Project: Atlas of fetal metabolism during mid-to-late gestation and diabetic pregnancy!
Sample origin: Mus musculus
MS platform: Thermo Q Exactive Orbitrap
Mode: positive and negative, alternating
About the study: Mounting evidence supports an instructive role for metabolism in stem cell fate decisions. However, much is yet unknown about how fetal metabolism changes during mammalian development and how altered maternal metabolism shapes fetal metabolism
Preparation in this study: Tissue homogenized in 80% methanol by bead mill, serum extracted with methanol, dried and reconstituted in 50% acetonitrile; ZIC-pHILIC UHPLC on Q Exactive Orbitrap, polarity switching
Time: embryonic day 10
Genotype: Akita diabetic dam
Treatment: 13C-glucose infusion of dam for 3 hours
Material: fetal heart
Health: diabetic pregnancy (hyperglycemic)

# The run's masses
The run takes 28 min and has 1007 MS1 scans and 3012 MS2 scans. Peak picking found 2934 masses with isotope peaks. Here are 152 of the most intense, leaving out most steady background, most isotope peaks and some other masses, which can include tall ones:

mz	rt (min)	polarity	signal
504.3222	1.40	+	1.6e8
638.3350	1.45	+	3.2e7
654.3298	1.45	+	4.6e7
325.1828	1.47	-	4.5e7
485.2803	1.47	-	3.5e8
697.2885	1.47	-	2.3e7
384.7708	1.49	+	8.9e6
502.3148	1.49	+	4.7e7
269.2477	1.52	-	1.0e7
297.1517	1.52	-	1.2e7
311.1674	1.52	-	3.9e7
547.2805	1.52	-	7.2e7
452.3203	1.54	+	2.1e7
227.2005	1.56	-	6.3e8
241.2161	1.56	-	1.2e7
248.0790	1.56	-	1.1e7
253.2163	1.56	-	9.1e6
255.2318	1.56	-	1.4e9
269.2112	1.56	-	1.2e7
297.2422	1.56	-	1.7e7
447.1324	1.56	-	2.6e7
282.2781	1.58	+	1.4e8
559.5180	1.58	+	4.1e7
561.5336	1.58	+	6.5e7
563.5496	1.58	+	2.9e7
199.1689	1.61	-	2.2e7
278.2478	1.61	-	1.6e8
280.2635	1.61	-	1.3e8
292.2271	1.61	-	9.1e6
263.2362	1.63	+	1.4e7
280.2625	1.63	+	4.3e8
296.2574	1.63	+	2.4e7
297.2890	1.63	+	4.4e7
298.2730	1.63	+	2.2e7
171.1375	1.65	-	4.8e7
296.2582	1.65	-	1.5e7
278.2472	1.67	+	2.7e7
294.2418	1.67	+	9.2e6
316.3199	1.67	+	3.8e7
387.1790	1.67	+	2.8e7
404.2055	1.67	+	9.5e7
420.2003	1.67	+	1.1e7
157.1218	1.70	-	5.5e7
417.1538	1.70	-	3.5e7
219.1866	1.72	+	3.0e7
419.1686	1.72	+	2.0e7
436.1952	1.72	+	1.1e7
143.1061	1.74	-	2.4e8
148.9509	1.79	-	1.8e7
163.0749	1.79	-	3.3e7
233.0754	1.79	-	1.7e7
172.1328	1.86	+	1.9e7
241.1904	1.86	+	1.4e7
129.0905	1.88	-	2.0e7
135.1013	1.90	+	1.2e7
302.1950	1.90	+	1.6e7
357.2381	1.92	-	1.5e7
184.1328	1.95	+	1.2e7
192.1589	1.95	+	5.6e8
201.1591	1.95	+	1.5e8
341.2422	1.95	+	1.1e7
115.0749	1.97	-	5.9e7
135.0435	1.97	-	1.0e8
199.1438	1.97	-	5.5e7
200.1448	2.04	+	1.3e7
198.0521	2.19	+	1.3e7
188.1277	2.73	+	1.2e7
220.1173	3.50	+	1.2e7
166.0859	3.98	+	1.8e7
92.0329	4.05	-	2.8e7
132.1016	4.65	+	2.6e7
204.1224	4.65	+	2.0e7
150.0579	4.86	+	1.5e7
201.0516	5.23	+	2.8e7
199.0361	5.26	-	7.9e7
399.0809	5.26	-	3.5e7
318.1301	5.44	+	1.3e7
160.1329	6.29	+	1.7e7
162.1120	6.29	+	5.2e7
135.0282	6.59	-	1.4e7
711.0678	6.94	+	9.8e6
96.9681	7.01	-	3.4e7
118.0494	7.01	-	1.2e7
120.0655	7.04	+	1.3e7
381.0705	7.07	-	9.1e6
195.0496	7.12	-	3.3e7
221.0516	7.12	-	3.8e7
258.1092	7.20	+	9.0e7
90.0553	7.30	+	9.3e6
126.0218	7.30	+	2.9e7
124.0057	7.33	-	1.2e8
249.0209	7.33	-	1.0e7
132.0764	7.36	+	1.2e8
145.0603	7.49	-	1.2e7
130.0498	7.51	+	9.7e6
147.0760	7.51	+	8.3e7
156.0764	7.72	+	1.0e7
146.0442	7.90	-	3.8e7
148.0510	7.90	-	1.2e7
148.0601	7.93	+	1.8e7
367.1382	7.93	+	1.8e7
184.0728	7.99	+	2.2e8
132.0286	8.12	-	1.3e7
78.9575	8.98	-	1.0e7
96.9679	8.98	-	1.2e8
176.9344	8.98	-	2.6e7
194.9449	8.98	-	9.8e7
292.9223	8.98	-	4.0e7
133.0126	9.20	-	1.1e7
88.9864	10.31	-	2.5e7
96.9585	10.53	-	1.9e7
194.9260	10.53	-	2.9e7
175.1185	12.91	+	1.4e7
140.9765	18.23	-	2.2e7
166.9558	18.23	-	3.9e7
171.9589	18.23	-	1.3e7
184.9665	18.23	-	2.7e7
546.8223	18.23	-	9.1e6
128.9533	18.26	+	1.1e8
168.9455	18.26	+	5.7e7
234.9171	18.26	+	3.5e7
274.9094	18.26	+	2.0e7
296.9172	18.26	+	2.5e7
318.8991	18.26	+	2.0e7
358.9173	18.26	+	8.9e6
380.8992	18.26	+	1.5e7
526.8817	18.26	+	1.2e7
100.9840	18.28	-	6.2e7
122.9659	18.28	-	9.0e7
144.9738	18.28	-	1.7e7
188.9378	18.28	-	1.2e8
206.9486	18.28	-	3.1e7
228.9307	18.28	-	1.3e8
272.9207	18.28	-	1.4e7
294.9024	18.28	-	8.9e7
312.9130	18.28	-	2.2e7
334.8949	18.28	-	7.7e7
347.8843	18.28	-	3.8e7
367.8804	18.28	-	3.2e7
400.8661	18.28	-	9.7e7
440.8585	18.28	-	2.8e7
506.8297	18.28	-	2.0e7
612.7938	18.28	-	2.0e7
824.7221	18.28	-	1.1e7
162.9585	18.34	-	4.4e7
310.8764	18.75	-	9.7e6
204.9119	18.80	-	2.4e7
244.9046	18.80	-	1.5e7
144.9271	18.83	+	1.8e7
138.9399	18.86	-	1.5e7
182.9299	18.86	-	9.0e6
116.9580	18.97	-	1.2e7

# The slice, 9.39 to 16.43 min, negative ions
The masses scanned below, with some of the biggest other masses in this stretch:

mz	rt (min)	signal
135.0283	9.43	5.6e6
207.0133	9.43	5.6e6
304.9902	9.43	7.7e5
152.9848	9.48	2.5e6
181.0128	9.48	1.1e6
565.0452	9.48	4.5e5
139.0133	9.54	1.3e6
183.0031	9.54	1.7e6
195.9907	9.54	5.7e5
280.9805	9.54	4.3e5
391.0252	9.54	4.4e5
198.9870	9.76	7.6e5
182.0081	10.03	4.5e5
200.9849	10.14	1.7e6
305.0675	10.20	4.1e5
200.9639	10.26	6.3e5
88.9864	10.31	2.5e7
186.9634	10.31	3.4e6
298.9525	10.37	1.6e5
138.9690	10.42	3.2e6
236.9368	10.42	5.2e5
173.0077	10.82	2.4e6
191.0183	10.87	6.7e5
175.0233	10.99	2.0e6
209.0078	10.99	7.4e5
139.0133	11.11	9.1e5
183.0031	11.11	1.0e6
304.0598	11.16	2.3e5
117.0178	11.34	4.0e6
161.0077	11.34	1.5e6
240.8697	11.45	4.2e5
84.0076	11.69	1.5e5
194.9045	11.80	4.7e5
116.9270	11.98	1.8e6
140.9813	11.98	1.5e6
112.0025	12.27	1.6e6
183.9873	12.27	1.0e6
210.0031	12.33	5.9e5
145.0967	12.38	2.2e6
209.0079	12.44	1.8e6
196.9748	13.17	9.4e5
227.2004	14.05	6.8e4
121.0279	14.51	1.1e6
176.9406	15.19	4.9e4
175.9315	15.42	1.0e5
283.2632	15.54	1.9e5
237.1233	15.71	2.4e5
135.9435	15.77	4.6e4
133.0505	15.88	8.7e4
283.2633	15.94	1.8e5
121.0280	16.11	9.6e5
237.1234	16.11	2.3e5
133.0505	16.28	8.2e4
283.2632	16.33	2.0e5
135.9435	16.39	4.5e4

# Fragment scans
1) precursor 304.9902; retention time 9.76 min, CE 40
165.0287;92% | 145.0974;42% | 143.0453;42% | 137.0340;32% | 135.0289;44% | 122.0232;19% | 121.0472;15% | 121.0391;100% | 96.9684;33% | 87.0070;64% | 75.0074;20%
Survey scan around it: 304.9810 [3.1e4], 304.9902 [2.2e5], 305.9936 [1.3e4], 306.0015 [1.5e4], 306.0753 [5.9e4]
No formula scored well. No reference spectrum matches.

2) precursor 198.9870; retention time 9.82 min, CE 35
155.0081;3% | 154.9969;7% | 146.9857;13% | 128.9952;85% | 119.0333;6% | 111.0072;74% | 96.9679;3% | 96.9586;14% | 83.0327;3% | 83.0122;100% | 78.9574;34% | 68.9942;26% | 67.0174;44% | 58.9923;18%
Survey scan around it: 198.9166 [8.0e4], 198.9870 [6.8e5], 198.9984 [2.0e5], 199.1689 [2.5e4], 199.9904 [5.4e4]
Best ion formula, uncertain: C7H3O7-. Some main peaks are unassigned, so the spectrum may be mixed.

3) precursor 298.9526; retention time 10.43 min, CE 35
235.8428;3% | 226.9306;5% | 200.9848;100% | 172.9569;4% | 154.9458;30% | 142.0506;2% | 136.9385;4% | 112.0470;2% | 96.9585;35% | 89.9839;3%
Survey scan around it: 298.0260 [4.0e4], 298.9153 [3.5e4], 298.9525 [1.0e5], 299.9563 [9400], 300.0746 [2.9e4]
Likely inorganic or metal-containing ion.

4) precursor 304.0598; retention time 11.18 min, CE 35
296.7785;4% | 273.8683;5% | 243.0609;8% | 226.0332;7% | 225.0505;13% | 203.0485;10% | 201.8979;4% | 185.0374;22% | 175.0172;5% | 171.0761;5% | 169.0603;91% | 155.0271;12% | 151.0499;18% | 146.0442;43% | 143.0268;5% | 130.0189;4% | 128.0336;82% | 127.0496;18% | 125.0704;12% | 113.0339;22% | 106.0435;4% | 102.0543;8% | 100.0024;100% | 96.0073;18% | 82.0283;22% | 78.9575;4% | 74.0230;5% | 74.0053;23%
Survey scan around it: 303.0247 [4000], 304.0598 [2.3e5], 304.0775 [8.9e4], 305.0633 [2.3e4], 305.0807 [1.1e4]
No formula scored well. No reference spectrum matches.

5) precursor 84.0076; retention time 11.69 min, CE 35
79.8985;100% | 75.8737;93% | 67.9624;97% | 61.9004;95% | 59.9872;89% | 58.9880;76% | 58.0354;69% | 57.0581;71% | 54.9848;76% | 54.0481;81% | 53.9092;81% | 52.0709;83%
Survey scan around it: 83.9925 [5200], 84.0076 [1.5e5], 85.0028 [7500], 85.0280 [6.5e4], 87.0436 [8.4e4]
Likely inorganic or metal-containing ion.

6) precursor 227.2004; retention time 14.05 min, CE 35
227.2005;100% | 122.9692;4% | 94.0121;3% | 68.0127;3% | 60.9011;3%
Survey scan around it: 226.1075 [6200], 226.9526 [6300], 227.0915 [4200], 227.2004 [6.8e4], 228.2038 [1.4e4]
Best ion formula, uncertain: C14H27O2-.

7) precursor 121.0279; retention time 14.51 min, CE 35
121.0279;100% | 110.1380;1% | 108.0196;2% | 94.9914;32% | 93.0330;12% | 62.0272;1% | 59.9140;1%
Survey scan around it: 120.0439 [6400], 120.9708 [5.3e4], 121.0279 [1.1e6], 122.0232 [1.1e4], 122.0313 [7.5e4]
Losses from the precursor: CO to 93.0330. Low-mass fragments fit 108.0196 C4H2N3O-. No formula scored well. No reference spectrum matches.

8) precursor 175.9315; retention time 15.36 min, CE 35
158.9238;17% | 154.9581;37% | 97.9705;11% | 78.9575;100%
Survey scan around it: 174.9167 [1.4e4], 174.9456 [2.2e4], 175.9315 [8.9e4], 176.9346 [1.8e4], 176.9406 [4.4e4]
Likely inorganic or metal-containing ion.

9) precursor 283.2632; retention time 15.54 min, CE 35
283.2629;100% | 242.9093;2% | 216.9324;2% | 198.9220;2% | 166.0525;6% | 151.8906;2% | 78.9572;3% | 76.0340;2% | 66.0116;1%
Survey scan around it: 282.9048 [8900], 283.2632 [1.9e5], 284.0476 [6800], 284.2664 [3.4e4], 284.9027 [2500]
Best ion formula, uncertain: C18H35O2-.

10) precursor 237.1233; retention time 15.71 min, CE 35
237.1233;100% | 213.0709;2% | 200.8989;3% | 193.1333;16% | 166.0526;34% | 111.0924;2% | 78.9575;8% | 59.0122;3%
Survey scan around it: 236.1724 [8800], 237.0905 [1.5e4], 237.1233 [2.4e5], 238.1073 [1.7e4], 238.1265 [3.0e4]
Best ion formula, uncertain: C12H17N2O3-. This scan alone may not settle the call.

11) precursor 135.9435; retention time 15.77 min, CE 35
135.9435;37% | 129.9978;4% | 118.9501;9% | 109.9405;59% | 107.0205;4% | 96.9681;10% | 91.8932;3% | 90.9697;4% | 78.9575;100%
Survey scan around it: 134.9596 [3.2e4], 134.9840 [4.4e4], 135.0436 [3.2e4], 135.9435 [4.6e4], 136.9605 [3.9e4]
Likely inorganic or metal-containing ion.

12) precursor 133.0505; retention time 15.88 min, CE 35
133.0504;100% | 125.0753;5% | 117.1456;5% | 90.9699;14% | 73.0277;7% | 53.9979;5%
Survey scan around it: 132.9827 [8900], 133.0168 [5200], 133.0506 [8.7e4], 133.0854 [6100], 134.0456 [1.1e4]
Best ion formula, uncertain: C5H9O4-.

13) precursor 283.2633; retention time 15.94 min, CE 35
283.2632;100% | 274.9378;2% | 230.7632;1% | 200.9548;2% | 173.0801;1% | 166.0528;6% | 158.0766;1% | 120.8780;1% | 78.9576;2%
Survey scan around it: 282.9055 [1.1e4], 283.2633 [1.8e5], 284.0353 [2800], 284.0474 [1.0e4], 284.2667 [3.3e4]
Composition C18H35O2-; not identified further.

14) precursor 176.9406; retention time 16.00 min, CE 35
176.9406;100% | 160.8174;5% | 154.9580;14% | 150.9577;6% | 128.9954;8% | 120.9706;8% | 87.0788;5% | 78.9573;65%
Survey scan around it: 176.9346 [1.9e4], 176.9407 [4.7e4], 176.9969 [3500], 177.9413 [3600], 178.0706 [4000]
Likely inorganic or metal-containing ion.

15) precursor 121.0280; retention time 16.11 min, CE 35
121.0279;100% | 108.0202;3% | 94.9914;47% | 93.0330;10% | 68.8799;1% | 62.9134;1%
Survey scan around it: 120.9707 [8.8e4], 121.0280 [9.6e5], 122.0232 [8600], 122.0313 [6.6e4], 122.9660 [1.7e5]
Losses from the precursor: CO to 93.0330. Low-mass fragments fit 108.0202 C4H2N3O-. No formula scored well. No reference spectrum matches.

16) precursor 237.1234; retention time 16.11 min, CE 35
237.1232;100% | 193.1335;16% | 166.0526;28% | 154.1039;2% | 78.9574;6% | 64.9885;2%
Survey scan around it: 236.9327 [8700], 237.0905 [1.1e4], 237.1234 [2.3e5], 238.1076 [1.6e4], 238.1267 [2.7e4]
Best ion formula, uncertain: C12H17N2O3-. This scan alone may not settle the call.

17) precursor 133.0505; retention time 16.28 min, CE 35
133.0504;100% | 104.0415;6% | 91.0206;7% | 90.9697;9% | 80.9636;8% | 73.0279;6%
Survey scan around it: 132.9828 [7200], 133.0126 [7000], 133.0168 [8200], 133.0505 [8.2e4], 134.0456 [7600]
Best ion formula, uncertain: C5H9O4-.

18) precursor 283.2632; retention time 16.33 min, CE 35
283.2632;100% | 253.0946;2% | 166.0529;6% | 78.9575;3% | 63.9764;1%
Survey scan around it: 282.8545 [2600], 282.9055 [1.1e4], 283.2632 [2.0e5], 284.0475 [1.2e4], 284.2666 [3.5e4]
Composition C18H35O2-; not identified further.

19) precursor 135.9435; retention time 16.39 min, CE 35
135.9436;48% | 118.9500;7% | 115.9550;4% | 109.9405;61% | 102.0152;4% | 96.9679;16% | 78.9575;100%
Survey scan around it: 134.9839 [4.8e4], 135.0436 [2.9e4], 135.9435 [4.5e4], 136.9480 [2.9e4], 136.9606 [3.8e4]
Likely inorganic or metal-containing ion.

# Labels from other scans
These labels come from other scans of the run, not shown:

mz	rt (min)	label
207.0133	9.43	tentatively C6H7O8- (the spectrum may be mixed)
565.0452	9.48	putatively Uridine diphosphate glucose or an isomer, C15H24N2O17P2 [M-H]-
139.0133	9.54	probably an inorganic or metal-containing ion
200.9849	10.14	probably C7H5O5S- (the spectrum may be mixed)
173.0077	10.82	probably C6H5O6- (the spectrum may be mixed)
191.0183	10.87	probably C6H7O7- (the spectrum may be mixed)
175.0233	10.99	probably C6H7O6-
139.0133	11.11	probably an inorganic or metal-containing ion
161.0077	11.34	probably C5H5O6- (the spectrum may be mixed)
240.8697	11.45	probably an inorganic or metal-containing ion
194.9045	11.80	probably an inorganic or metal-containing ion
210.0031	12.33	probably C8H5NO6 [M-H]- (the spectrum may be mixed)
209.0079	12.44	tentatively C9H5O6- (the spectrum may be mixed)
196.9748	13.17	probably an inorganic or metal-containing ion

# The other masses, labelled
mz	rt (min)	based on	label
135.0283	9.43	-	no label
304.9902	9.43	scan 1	no label
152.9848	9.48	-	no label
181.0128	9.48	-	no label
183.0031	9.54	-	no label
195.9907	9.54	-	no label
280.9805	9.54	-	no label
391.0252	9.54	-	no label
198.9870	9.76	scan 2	tentatively C7H3O7- (the spectrum may be mixed)
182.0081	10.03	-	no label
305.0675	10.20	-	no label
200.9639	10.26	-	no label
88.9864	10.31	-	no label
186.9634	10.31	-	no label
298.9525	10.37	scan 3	probably an inorganic or metal-containing ion
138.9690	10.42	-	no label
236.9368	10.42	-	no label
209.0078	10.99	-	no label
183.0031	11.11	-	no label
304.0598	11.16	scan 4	no label
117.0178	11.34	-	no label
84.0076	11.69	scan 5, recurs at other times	probably an inorganic or metal-containing ion (perhaps background, or a peak's tail)
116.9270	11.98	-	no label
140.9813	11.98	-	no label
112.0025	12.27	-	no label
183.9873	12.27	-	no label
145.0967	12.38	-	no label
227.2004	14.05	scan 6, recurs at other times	tentatively C14H27O2- (perhaps background, or a peak's tail)
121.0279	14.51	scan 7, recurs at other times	no label (perhaps background, or a peak's tail)
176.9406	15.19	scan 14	probably an inorganic or metal-containing ion
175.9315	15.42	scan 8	probably an inorganic or metal-containing ion
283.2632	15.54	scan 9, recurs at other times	tentatively C18H35O2- (perhaps background, or a peak's tail)
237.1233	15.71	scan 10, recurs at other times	tentatively C12H17N2O3- (perhaps background, or a peak's tail)
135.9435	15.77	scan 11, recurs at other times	probably an inorganic or metal-containing ion (perhaps background, or a peak's tail)
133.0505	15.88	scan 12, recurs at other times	tentatively C5H9O4- (perhaps background, or a peak's tail)
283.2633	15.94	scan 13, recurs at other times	probably C18H35O2- (perhaps background, or a peak's tail)
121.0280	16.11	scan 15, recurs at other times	no label (perhaps background, or a peak's tail)
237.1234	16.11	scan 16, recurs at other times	tentatively C12H17N2O3- (perhaps background, or a peak's tail)
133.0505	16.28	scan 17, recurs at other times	tentatively C5H9O4- (perhaps background, or a peak's tail)
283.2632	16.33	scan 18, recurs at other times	probably C18H35O2- (perhaps background, or a peak's tail)
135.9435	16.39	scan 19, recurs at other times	probably an inorganic or metal-containing ion (perhaps background, or a peak's tail)